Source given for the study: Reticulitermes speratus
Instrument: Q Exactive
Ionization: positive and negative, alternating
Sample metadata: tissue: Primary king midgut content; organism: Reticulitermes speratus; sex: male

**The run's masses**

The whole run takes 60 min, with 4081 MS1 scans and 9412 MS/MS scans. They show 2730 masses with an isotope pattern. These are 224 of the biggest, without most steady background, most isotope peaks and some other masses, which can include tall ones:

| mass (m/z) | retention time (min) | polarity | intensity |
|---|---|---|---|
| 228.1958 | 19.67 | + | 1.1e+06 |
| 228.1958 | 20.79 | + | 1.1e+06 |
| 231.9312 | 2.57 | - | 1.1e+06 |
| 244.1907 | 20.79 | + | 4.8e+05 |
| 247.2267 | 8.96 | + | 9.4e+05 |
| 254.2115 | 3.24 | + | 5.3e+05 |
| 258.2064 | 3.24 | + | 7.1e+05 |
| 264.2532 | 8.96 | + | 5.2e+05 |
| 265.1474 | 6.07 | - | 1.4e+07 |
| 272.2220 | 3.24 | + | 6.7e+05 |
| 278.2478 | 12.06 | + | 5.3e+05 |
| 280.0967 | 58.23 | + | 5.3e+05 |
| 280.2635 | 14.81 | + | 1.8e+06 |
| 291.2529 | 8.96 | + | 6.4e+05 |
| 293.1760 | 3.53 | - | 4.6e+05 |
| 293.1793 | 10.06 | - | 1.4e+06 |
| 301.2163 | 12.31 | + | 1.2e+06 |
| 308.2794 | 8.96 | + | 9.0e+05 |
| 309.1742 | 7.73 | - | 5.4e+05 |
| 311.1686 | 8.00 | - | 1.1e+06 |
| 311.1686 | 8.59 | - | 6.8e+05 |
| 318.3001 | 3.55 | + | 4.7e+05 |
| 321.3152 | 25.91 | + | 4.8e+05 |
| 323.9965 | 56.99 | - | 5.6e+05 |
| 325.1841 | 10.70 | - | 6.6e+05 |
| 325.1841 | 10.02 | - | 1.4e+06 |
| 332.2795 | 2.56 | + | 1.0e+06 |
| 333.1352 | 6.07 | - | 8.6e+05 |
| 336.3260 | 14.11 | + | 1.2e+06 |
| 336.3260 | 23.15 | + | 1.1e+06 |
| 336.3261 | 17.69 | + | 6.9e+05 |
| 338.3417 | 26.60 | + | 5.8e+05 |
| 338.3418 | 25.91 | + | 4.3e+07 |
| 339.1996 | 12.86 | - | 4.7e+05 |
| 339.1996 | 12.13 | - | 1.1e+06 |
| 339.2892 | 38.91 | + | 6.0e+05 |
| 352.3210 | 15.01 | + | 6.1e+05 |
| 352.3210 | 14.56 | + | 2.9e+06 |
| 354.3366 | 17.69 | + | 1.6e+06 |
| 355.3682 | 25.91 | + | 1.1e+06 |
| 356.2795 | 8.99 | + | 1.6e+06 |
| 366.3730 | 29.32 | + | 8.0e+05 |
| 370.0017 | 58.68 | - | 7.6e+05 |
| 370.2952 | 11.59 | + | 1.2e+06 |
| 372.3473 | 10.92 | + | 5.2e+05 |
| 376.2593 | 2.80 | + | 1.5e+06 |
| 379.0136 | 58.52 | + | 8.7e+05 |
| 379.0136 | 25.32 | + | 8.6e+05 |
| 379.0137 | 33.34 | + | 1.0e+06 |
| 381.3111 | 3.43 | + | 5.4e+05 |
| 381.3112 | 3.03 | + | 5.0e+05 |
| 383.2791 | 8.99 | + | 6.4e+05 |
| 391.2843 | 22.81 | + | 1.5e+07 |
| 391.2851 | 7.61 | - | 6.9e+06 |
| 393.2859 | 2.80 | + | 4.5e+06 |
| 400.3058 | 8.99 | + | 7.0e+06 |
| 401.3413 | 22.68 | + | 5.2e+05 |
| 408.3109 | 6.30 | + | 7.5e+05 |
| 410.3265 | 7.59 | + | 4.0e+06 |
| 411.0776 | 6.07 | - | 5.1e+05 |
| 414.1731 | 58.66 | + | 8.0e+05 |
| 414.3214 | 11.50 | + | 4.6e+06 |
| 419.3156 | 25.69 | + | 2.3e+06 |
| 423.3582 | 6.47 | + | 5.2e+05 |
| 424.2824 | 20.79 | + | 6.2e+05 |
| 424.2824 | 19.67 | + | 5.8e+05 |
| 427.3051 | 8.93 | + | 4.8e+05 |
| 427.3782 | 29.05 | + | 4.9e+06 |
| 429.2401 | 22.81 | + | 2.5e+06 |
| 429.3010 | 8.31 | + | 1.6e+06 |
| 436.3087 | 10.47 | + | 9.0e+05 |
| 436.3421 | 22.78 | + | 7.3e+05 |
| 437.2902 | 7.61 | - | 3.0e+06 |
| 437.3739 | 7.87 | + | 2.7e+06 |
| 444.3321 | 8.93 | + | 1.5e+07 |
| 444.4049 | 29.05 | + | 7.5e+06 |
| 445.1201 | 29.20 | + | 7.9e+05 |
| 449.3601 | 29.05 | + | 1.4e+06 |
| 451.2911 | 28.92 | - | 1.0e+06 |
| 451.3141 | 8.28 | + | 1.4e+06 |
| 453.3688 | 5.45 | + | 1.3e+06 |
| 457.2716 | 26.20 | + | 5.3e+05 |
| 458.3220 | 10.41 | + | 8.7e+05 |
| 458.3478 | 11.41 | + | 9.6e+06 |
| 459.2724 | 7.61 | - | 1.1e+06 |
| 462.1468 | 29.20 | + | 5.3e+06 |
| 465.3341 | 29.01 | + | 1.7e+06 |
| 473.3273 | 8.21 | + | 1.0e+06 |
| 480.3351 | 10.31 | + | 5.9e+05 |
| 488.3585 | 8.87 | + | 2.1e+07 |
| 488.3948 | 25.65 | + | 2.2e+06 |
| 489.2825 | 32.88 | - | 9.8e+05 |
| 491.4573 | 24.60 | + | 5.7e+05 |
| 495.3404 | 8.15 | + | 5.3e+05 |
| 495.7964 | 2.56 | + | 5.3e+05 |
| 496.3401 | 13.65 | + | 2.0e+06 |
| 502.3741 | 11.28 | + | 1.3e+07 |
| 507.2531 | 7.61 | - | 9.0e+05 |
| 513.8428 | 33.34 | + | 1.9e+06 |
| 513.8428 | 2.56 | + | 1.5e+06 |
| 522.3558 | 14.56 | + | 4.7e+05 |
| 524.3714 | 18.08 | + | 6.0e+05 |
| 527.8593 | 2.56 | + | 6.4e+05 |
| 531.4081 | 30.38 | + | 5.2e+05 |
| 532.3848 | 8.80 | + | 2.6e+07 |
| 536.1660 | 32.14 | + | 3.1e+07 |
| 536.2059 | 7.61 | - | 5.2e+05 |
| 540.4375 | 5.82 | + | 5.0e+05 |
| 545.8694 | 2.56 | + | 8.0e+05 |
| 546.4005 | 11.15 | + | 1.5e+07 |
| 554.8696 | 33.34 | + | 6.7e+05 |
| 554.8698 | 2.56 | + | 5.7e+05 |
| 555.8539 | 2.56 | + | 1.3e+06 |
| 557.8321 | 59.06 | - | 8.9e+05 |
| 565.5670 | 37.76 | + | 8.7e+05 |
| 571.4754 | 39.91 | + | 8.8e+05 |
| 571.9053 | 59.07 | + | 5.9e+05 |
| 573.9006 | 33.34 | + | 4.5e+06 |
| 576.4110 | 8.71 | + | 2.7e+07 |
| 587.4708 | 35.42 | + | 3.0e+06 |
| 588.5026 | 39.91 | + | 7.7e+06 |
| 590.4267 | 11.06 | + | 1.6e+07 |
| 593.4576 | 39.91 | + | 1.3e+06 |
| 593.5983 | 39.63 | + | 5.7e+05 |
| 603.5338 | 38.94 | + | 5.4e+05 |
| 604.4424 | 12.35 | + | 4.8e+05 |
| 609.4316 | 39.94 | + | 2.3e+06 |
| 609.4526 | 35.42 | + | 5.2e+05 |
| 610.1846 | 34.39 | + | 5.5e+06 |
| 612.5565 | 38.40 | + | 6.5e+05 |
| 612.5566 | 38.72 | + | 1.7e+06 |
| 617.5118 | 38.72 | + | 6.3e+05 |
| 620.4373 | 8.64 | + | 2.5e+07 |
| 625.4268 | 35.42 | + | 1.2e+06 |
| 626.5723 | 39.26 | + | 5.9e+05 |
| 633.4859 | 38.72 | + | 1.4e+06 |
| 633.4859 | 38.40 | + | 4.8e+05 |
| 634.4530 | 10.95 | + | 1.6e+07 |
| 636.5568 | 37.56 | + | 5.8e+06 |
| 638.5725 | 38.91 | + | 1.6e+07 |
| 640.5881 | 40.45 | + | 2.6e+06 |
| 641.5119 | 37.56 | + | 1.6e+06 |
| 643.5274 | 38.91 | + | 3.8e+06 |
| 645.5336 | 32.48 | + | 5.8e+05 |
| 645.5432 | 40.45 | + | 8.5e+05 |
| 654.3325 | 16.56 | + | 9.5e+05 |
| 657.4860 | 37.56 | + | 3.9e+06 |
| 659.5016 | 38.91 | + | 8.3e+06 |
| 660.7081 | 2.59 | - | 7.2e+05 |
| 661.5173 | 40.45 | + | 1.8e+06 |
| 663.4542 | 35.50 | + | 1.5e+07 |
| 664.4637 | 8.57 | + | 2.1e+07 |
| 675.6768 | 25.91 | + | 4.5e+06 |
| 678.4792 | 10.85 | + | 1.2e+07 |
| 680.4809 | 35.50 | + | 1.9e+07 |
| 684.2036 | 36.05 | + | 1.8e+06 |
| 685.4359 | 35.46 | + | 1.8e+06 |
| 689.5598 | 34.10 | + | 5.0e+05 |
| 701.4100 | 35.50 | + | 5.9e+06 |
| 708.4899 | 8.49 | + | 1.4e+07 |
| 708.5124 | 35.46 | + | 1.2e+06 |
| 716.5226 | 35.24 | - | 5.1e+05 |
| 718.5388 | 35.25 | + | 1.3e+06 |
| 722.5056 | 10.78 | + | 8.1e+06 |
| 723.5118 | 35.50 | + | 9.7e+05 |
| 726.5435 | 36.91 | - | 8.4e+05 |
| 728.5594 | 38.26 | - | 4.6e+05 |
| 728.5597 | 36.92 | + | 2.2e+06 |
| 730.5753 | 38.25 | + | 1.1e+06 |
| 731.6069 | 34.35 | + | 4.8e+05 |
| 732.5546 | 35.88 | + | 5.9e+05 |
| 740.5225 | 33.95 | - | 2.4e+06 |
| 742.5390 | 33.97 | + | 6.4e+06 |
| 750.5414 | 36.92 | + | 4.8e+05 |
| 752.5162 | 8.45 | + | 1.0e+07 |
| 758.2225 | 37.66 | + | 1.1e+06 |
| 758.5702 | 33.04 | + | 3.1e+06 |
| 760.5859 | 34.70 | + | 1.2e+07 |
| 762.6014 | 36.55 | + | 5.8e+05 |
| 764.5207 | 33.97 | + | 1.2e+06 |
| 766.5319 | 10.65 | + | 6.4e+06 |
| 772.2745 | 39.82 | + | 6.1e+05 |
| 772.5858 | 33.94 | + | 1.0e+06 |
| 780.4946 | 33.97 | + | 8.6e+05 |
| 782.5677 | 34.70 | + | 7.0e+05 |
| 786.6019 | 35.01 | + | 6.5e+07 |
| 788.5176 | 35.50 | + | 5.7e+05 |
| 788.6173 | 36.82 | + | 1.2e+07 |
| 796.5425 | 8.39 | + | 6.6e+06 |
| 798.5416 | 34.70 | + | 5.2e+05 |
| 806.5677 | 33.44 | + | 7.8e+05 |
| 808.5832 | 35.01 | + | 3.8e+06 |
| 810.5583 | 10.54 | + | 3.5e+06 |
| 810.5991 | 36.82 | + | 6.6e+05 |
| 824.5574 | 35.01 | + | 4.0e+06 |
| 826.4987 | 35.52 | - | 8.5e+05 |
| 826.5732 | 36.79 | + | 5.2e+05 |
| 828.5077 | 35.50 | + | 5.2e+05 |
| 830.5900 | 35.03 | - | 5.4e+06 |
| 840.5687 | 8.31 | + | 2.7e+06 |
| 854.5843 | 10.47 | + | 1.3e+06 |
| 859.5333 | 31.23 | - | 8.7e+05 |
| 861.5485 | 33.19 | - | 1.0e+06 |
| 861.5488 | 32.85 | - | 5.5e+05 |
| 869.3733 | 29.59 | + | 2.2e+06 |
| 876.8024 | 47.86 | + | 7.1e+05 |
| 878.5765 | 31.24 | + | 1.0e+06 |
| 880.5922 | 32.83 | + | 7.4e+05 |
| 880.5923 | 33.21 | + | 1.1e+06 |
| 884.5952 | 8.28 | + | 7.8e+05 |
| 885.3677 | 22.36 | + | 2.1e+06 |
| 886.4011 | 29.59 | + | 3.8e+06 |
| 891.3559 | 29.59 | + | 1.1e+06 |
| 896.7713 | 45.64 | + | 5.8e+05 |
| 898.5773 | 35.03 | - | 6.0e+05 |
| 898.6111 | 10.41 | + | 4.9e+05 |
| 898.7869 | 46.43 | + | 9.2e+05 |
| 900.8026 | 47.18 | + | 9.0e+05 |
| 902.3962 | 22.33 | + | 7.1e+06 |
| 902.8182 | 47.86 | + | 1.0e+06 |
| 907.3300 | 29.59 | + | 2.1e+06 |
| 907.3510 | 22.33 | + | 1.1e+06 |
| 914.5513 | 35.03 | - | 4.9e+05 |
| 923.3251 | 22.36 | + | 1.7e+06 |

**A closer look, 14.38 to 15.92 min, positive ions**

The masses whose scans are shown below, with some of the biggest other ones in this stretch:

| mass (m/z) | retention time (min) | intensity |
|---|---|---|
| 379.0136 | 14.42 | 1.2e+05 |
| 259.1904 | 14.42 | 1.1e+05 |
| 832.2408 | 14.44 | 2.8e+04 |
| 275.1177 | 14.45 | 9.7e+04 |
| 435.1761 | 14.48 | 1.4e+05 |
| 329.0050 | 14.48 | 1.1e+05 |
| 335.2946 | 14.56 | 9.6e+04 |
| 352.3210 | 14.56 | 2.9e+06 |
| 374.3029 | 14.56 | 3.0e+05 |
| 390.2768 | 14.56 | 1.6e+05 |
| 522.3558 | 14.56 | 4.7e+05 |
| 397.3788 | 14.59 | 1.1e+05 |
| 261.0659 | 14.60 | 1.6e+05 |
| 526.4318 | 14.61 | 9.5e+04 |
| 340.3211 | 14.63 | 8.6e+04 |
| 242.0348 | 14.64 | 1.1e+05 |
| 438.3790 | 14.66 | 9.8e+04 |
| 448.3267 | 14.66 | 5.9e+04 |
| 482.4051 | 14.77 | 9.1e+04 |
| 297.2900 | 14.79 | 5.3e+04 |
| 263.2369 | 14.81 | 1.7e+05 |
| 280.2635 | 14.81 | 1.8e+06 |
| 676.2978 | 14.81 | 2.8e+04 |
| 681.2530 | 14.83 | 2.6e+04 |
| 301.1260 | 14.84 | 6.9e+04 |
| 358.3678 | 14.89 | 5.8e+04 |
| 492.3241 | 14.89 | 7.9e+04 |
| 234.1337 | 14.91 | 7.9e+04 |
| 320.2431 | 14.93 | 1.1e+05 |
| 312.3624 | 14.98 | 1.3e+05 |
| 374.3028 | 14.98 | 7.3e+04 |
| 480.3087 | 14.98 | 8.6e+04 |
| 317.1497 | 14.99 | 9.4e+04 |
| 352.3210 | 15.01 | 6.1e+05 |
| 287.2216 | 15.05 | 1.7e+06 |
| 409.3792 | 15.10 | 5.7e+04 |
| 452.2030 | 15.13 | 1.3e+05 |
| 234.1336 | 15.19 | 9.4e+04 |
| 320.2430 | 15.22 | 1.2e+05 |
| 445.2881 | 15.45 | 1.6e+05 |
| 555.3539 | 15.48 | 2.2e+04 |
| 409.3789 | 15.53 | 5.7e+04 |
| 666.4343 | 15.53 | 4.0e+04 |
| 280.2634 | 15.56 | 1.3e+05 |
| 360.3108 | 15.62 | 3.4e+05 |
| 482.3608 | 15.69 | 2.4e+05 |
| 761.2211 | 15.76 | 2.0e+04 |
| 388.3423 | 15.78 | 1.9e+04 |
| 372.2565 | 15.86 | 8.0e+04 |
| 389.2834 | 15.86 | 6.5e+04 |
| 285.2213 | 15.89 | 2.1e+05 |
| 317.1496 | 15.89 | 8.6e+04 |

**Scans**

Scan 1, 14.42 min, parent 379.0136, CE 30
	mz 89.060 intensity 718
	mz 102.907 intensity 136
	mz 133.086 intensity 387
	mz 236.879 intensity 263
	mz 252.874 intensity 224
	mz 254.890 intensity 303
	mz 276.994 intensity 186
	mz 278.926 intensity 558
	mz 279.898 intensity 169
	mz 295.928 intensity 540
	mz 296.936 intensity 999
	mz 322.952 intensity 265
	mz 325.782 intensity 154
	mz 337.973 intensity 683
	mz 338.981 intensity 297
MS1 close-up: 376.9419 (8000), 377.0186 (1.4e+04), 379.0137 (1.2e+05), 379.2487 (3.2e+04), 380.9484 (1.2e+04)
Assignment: Reads as inorganic or metal-containing ion. Estimated probability 0.80.

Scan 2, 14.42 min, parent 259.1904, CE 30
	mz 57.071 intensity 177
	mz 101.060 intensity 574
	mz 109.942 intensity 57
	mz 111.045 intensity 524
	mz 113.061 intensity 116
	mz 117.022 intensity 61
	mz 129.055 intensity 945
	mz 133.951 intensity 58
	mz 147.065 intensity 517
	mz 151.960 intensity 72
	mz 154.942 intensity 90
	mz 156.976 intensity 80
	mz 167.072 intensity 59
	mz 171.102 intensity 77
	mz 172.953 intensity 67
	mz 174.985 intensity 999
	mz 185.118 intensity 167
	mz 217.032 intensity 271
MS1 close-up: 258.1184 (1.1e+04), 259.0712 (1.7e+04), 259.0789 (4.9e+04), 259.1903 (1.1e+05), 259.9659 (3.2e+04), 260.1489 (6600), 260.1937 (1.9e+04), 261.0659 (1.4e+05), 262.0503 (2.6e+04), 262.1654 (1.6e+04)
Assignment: Peaks explained: 147.065 C6H11O4+, 129.055 C6H9O3+, 111.045 C6H7O2+, 101.060 C5H9O2+. [M+H]+ of C14H26O4; best candidate, uncertain: dibutyladipate, CCCCOC(=O)CCCCC(=O)OCCCC. Estimated probability 0.54. Class: Fatty Acyls.
Possible structures for C14H26O4 [M+H]+ (probability): 54% dibutyladipate, CCCCOC(=O)CCCCC(=O)OCCCC; 19% Diisobutyl adipate, CC(C)COC(=O)CCCCC(=O)OCC(C)C; 27% not listed

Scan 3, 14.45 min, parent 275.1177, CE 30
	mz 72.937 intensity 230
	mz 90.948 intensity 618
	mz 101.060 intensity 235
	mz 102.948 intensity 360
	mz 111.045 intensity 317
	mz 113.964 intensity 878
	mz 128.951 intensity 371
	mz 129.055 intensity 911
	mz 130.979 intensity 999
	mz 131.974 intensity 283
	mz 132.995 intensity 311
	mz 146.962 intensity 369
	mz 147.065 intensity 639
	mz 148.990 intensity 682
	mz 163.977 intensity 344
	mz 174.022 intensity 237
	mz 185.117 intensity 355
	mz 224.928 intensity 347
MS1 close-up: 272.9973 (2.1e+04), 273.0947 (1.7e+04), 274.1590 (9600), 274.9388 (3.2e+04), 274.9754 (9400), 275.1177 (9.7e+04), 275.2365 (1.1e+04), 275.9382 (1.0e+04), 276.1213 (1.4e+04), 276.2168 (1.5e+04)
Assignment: Probably not a sample metabolite as such: iron adduct ion, FeC11H25NO3+. Estimated probability 0.91.

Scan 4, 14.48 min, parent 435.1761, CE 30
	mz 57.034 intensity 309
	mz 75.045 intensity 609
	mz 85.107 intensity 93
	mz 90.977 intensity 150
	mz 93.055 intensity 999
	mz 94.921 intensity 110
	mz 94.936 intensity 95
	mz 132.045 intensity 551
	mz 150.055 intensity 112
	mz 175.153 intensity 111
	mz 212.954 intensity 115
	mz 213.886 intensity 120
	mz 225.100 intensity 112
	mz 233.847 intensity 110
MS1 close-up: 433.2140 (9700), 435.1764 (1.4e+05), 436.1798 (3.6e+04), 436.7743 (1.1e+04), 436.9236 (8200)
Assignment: Assigned ions: 132.045 C8H6NO+, 93.055 C3H9O3+, 75.045 C3H7O2+. Best ion formula, uncertain: C21H27N2O8+. Estimated probability 0.63.
Possible structures for C21H26N2O8 [M+H]+ (probability): 18% O=C(Nc1ccc(Cc2ccc(NC(=O)OCC(O)CO)cc2)cc1)OCC(O)CO (in silico); 82% not listed

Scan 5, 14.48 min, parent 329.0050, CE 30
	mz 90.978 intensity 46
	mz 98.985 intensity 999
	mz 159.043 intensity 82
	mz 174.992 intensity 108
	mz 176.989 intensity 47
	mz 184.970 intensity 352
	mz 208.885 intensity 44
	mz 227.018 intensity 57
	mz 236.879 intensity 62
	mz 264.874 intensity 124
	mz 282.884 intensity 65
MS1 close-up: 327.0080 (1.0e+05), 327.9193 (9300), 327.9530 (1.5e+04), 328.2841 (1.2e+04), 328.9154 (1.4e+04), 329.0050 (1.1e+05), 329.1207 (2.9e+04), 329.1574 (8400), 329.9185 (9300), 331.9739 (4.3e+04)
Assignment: Reads as inorganic or metal-containing ion. This scan alone may not settle the call. Estimated probability 0.78.

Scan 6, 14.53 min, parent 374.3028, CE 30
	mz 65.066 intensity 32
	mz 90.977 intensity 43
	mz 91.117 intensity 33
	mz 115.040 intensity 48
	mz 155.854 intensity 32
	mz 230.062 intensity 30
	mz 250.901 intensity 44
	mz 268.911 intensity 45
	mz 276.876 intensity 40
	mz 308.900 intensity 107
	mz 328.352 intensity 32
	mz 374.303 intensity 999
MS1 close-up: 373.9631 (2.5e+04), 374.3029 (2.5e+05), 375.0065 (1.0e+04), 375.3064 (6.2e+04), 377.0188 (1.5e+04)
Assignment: Composition C22H41NNaO2+; not identified further. This ion alone may not settle the call.

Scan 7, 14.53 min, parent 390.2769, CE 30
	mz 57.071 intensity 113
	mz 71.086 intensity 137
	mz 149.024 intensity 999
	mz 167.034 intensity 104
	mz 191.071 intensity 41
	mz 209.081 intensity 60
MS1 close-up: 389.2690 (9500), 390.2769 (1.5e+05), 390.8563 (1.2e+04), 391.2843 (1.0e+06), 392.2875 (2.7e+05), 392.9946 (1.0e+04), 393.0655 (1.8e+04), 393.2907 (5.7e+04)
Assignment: Comes out with scan 6, and together they fit one molecule, C22H41NO2, as [M+Na]+ there and [M+K]+ here. That would make the ion C22H41KNO2+.

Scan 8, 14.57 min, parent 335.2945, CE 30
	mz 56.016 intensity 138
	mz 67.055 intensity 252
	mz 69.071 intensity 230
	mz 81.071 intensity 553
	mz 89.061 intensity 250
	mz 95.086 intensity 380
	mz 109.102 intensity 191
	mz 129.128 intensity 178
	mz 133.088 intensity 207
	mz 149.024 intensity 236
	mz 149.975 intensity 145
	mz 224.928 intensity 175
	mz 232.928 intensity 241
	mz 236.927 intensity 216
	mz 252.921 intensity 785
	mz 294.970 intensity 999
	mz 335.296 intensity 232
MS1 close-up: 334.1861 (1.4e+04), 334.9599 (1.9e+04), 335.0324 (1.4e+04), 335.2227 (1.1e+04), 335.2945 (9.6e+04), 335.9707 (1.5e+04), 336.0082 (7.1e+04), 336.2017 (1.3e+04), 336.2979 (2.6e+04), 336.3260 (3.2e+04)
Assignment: Composition C22H39O2+; not identified further. This ion alone may not settle the call. Some main peaks are unassigned, so the spectrum may be mixed. The spectrum may be mixed.

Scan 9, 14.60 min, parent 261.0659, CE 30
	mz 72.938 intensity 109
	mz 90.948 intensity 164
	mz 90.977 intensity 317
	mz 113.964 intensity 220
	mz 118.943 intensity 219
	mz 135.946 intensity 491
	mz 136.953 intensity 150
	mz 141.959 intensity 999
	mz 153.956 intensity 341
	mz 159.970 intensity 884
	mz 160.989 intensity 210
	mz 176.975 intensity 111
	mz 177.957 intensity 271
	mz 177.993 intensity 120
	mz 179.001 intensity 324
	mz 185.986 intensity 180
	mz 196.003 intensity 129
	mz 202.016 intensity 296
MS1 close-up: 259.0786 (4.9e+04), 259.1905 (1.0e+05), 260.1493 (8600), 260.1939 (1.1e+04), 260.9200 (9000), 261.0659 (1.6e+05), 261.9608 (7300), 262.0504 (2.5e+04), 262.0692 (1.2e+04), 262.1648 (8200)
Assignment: Probably not a sample metabolite as such: iron adduct ion, FeC9H19NO4+. Estimated probability 0.83.

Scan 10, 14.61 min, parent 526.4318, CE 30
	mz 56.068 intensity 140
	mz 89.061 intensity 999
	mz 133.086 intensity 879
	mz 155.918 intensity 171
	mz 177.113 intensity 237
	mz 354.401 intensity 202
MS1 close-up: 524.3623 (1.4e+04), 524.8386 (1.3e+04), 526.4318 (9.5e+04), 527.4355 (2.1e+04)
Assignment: Likely formula C27H56O8 ([M+NH4]+, ion C27H60NO8+). Estimated probability 0.94. Class: Organooxygen compounds.
Possible structures for C27H56O8 [M+NH4]+ (probability): 19% CCCCCCCCCCCCCOCCOCCOCCOCCOCCOCCOCCO; 10% CCCCCCCCCCCC(C)OCCOCCOCCOCCOCCOCCOCCO (in silico); 71% not listed

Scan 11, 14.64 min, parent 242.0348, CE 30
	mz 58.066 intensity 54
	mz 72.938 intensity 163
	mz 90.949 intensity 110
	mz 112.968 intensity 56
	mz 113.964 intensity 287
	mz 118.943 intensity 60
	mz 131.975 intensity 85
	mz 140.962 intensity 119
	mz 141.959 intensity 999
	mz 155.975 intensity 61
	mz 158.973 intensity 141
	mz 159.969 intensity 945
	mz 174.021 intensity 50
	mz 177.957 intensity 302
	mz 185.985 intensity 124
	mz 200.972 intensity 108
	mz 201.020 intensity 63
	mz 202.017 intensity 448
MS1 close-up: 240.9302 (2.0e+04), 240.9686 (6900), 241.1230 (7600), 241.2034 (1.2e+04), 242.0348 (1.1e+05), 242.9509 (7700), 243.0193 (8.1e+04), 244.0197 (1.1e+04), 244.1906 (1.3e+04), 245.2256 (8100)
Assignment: Reads as inorganic or metal-containing ion. Estimated probability 0.80.

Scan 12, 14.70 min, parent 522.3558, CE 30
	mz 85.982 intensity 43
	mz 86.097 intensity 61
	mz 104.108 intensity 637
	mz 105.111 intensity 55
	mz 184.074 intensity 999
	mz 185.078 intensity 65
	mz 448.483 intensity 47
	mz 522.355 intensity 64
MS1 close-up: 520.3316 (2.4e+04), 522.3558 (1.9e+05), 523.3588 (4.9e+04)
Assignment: Fragments: 184.074 C5H15NO4P+, 104.108 C5H14NO+, 86.097 C5H12N+. Level 3: LPC 18:1 | C26H52NO7P | [M+H]+.

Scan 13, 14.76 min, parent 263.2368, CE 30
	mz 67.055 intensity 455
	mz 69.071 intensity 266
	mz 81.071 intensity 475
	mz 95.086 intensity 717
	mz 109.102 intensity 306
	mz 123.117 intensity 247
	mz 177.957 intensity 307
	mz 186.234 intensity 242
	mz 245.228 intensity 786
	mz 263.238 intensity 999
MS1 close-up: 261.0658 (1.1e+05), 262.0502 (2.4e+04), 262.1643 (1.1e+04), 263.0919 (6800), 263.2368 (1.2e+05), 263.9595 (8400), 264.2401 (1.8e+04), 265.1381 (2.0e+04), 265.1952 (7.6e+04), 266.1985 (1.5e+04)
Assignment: Composition C18H31O+; not identified further. Estimated probability 1.00.

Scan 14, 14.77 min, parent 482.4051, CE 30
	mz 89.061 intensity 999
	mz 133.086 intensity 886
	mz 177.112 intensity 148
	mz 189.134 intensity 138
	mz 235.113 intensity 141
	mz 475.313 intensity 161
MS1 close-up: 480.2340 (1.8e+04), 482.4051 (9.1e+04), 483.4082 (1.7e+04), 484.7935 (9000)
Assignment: Likely formula C25H52O7 ([M+NH4]+, ion C25H56NO7+). Estimated probability 0.85. Class: Organooxygen compounds.
Possible structures for C25H52O7 [M+NH4]+ (probability): 27% CCCCCCCCCCCCCOCCOCCOCCOCCOCCOCCO; 8% CCCCCCCCCCCC(C)OCCOCCOCCOCCOCCOCCO (in silico); 65% not listed

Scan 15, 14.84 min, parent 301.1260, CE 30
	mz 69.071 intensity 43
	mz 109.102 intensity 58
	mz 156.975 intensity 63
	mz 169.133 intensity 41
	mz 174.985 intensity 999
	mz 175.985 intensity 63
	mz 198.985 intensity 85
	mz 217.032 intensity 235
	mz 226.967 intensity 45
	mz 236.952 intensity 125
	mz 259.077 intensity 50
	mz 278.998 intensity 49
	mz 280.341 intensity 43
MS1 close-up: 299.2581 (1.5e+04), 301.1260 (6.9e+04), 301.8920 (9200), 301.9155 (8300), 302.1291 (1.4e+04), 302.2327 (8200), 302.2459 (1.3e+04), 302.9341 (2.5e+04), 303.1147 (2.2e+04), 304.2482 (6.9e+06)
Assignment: Candidate ion formulas, none certain: C12H22NaO7+ 0.13; C18H21O2S+ 0.13. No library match.

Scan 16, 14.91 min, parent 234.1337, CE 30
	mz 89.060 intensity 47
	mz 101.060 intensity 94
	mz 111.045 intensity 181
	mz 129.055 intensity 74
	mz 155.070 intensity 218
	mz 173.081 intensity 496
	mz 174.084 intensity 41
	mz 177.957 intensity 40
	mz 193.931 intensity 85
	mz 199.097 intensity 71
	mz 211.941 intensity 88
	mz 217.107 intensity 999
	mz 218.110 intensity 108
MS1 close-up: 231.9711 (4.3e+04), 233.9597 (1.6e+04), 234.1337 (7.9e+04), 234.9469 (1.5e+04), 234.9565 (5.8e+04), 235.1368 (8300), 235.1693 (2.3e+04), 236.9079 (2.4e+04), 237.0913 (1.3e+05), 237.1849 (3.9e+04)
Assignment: Composition C10H20NO5+; not identified further. Estimated probability 1.00.

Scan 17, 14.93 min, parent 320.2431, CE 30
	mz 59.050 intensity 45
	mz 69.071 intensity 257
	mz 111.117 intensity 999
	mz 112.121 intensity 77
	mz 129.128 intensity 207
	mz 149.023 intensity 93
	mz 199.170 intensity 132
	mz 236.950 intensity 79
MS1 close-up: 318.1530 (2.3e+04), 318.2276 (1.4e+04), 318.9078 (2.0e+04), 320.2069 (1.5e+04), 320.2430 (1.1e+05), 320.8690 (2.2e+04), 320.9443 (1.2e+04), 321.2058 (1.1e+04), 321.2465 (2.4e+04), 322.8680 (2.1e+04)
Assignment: Fragment formulas: 129.128 C8H17O+, 111.117 C8H15+, 69.071 C5H9+. Likely formula C16H30O5 ([M+NH4]+, ion C16H34NO5+). Estimated probability 0.96.

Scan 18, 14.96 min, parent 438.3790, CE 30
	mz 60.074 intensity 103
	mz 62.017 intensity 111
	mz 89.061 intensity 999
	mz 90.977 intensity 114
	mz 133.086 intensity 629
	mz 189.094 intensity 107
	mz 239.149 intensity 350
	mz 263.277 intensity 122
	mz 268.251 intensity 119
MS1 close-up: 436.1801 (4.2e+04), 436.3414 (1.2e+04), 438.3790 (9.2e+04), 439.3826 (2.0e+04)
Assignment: Likely formula C23H48O6 ([M+NH4]+, ion C23H52NO6+). Estimated probability 0.86. Class: Organooxygen compounds.
Possible structures for C23H48O6 [M+NH4]+ (probability): 13% 2-[2-[2-[2-(2-tridecoxyethoxy)ethoxy]ethoxy]ethoxy]ethanol, CCCCCCCCCCCCCOCCOCCOCCOCCOCCO; 8% CCCCCCCCCCCC(C)OCCOCCOCCOCCOCCO (in silico); 3% CCCCCCCC(CCCCC)OCCOCCOCCOCCOCCO; 76% not listed

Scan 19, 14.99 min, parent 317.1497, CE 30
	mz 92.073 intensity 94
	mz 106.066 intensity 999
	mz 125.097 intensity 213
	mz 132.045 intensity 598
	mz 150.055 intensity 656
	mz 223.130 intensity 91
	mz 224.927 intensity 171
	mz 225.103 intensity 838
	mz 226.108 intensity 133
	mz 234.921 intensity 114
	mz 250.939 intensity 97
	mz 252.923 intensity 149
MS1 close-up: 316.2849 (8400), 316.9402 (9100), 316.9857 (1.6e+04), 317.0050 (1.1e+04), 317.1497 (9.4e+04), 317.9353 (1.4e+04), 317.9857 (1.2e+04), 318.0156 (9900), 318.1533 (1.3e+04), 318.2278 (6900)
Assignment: Peaks explained: 225.103 C14H13N2O+, 150.055 C8H8NO2+, 106.066 C7H8N+. Formula C17H20N2O4 ([M+H]+), rings plus double bonds: 9. No structure assigned.

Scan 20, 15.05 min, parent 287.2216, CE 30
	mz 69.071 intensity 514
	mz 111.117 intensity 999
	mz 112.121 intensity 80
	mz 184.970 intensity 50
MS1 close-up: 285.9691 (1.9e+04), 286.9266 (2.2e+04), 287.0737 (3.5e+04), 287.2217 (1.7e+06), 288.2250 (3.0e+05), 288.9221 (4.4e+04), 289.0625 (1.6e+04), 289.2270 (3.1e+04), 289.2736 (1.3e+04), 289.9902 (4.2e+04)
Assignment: Assigned ions: 111.117 C8H15+, 69.071 C5H9+. [M+H]+ of 2,2,4-Trimethyl-1,3-pentadienol diisobutyrate (C16H30O4); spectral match. CC(C)C(=O)OC(C(C)C)C(C)(C)COC(=O)C(C)C. Belongs to Organic acids and derivatives / Carboxylic acids and derivatives.

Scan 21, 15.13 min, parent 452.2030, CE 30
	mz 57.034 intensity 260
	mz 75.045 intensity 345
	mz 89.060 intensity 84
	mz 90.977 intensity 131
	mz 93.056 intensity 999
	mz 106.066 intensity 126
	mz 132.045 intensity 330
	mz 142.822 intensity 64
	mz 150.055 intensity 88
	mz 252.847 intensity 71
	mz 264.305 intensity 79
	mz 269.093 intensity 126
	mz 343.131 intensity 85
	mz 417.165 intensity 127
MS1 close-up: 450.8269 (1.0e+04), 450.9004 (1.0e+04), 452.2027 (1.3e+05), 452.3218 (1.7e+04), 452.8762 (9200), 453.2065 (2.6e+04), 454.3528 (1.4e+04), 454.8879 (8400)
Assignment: Assigned product ions: 132.045 C8H6NO+, 93.056 C3H9O3+, 75.045 C3H7O2+, 57.034 C3H5O+. Likely formula C21H26N2O8 ([M+NH4]+, ion C21H30N3O8+). Estimated probability 0.94. Class: Benzene and substituted derivatives.
Possible structures for C21H26N2O8 [M+NH4]+ (probability): 21% O=C(Nc1ccc(Cc2ccc(NC(=O)OCC(O)CO)cc2)cc1)OCC(O)CO (in silico); 6% O=C(Nc1ccc(Cc2ccc(NC(=O)OC(CO)CO)cc2)cc1)OC(CO)CO; 73% not listed

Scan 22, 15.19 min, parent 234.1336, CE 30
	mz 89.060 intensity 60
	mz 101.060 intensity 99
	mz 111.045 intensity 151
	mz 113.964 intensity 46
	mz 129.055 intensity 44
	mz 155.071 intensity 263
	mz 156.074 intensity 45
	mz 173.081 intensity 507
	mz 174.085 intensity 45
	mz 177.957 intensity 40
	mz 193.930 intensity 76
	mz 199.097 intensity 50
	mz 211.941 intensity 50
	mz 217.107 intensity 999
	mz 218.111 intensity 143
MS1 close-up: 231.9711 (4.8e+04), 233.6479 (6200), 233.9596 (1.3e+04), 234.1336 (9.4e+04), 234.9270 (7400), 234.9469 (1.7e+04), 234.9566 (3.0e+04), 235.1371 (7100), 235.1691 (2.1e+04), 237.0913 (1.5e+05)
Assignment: Fragments: 217.107 C10H17O5+, 173.081 C8H13O4+, 155.071 C8H11O3+, 111.045 C6H7O2+. Composition C10H20NO5+; not identified further. Estimated probability 1.00.

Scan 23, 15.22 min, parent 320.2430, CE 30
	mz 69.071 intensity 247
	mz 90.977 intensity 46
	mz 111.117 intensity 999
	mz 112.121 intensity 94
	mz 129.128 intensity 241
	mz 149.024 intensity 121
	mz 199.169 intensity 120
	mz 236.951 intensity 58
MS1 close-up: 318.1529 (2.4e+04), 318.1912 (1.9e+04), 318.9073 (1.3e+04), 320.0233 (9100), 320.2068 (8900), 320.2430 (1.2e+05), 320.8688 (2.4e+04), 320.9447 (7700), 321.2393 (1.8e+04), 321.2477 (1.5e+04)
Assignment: Fragment formulas: 199.169 C12H23O2+, 129.128 C8H17O+, 111.117 C8H15+, 69.071 C5H9+. Likely formula C16H30O5 ([M+NH4]+, ion C16H34NO5+). Estimated probability 0.95.

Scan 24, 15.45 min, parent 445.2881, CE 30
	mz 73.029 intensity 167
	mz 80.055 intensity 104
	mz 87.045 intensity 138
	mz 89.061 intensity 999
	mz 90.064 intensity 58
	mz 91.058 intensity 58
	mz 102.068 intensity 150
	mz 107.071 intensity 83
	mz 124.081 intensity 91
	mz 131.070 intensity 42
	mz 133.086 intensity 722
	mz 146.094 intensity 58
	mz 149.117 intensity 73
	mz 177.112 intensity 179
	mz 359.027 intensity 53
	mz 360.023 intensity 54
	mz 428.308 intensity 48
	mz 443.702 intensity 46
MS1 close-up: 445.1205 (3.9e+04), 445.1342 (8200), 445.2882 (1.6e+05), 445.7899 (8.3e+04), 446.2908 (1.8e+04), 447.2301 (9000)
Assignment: No formula scored well. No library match.

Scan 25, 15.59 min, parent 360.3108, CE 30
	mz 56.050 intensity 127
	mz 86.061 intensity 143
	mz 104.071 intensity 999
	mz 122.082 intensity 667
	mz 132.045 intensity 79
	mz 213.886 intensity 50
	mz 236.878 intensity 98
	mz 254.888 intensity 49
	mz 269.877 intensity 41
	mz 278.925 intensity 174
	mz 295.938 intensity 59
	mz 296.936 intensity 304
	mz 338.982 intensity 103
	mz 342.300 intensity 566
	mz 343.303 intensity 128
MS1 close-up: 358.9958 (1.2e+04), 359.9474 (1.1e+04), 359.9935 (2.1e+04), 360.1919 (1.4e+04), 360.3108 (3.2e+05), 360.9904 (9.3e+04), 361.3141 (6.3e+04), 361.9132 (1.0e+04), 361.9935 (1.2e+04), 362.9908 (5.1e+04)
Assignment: Neutral losses: H2O to 342.300. Best ion formula, uncertain: C20H42NO4+. This spectrum alone may not be enough to confirm it. Estimated probability 0.78.
Possible structures for C20H41NO4 [M+H]+ (probability): 23% [2-amino-3-hydroxy-2-(hydroxymethyl)propyl] hexadecanoate, CCCCCCCCCCCCCCCC(=O)OCC(N)(CO)CO; 11% [bis(2-hydroxyethyl)amino] hexadecanoate, CCCCCCCCCCCCCCCC(=O)ON(CCO)CCO; 66% not listed

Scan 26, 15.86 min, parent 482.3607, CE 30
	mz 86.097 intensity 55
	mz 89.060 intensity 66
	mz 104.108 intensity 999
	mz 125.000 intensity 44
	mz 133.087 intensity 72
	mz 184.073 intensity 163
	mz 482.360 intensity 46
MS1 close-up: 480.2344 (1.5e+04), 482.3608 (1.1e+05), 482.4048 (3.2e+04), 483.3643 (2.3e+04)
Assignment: Marker ions: 184.073 phosphocholine head group, 104.108 choline. C24H52NO6P, seen as [M+H]+: LPC O-16:0. Ambiguous: PC O-16:0 fits too. (ether lysophosphatidylcholine)

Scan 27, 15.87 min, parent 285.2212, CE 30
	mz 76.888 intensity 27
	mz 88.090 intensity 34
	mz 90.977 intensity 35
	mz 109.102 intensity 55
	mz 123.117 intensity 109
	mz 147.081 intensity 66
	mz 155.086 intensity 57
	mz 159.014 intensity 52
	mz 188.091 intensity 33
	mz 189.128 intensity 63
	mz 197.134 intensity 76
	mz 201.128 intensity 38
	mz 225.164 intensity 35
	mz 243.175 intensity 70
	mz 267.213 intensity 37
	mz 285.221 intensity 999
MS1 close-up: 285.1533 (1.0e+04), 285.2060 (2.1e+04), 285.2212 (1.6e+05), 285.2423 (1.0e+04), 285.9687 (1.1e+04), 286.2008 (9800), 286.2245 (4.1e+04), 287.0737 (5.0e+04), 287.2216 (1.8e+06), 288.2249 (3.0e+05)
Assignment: Neutral losses: C3H6 to 243.175. Peaks explained: 197.134 C15H17+, 123.117 C9H15+. [M+H]+ of C20H28O; best candidate, uncertain: 7-Dehydroabietanone, CC(C)c1ccc2c(c1)C(=O)CC1C(C)(C)CCCC21C. Estimated probability 0.58. Class: Prenol lipids.
Possible structures for C20H28O [M+H]+ (probability): 58% 7-Dehydroabietanone, CC(C)c1ccc2c(c1)C(=O)CC1C(C)(C)CCCC21C; 42% not listed

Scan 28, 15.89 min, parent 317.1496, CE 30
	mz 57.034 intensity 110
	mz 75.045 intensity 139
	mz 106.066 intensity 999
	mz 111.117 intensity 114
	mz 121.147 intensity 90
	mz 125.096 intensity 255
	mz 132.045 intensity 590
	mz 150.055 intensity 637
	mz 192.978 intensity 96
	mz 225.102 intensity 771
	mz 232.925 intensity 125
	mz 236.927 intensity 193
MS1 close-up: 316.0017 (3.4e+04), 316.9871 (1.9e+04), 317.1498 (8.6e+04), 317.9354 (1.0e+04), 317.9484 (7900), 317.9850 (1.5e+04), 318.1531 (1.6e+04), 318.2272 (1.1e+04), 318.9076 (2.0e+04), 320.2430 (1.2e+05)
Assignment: Fragments: 225.102 C14H13N2O+, 106.066 C7H8N+. Likely formula C17H20N2O4 ([M+H]+, ion C17H21N2O4+). Estimated probability 0.71.
Possible structures for C17H20N2O4 [M+H]+ (probability): 18% Nc1ccc(Cc2ccc(NC(=O)OCC(O)CO)cc2)cc1 (in silico); 82% not listed

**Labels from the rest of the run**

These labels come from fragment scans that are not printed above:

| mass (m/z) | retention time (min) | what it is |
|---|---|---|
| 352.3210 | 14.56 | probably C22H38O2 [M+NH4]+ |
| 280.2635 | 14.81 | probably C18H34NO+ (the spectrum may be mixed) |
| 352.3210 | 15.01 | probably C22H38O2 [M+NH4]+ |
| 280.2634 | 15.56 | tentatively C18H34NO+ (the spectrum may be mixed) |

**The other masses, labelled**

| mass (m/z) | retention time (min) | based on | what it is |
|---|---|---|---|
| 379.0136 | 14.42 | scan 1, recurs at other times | probably an inorganic or metal-containing ion (perhaps background, or a peak's tail) |
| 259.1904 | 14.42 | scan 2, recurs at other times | tentatively dibutyladipate, C14H26O4 [M+H]+, usually a lab contaminant (perhaps background, or a peak's tail) |
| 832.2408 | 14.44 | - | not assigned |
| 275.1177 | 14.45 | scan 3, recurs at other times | probably an iron adduct ion (perhaps background, or a peak's tail) |
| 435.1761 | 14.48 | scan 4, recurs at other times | tentatively C21H27N2O8+ (perhaps background, or a peak's tail) |
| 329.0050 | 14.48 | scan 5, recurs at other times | probably an inorganic or metal-containing ion (perhaps background, or a peak's tail) |
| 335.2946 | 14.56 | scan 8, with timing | probably [M+H]+ of the molecule that gives 352.3210 (C22H38O2) |
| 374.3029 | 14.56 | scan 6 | probably C22H41NNaO2+, which with 390.2768 fits [M+Na]+ of C22H41NO2 |
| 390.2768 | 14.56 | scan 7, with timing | probably [M+K]+ of the molecule that gives 374.3029 (C22H41NO2) |
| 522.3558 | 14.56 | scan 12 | LPC 18:1, C26H52NO7P [M+H]+ |
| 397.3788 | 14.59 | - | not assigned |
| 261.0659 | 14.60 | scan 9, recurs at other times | probably an iron adduct ion (perhaps background, or a peak's tail) |
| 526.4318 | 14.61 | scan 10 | probably C27H56O8 [M+NH4]+ |
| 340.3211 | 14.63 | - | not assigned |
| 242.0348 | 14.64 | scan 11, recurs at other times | probably an inorganic or metal-containing ion (perhaps background, or a peak's tail) |
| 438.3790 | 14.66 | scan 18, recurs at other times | probably C23H48O6 [M+NH4]+ (perhaps background, or a peak's tail) |
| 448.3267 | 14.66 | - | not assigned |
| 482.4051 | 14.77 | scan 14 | probably C25H52O7 [M+NH4]+ |
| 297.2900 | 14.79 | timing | probably [M+NH4]+ of the molecule that gives 280.2635 (C18H33NO) |
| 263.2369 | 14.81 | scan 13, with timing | probably [M+H-NH3]+ of the molecule that gives 280.2635 (C18H33NO) |
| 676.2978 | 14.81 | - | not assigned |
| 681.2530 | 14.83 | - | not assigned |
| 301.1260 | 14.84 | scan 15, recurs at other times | not assigned (perhaps background, or a peak's tail) |
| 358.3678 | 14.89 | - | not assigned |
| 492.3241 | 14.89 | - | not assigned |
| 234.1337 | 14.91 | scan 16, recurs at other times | C10H20NO5+ (perhaps background, or a peak's tail) |
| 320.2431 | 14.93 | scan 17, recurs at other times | probably C16H30O5 [M+NH4]+ (perhaps background, or a peak's tail) |
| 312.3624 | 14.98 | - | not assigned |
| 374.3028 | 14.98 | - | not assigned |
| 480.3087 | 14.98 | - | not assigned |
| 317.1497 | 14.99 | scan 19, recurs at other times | probably C17H20N2O4 [M+H]+ (perhaps background, or a peak's tail) |
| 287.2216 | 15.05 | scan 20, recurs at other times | putatively 2,2,4-Trimethyl-1,3-pentadienol diisobutyrate, C16H30O4 [M+H]+, usually a lab contaminant (perhaps background, or a peak's tail) |
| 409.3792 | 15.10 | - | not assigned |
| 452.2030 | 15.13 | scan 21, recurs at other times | probably C21H26N2O8 [M+NH4]+ (perhaps background, or a peak's tail) |
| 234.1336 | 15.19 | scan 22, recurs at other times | C10H20NO5+ (perhaps background, or a peak's tail) |
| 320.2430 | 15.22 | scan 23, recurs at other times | probably C16H30O5 [M+NH4]+ (perhaps background, or a peak's tail) |
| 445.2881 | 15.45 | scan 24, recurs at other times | not assigned (perhaps background, or a peak's tail) |
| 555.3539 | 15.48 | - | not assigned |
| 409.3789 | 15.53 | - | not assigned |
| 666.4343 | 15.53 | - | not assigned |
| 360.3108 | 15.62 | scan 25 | tentatively C20H42NO4+ |
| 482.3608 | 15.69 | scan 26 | putatively LPC O-16:0 or an isomer, C24H52NO6P [M+H]+ |
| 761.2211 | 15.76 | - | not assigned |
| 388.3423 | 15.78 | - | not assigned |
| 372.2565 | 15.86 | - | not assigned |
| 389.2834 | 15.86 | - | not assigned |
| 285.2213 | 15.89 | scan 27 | tentatively 7-Dehydroabietanone, C20H28O [M+H]+ |
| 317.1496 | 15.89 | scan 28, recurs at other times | probably C17H20N2O4 [M+H]+ (perhaps background, or a peak's tail) |

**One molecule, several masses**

- At 14.56 min, 2 masses probably come from one molecule, C22H38O2: 352.3210 [M+NH4]+ and 335.2946 [M+H]+.
- At 14.56 min, 2 masses probably come from one molecule, C22H41NO2: 374.3029 [M+Na]+ and 390.2768 [M+K]+.
- At 14.81 min, 3 masses probably come from one molecule, C18H33NO: 280.2635 [M+H]+, 297.2900 [M+NH4]+ and 263.2369 [M+H-NH3]+.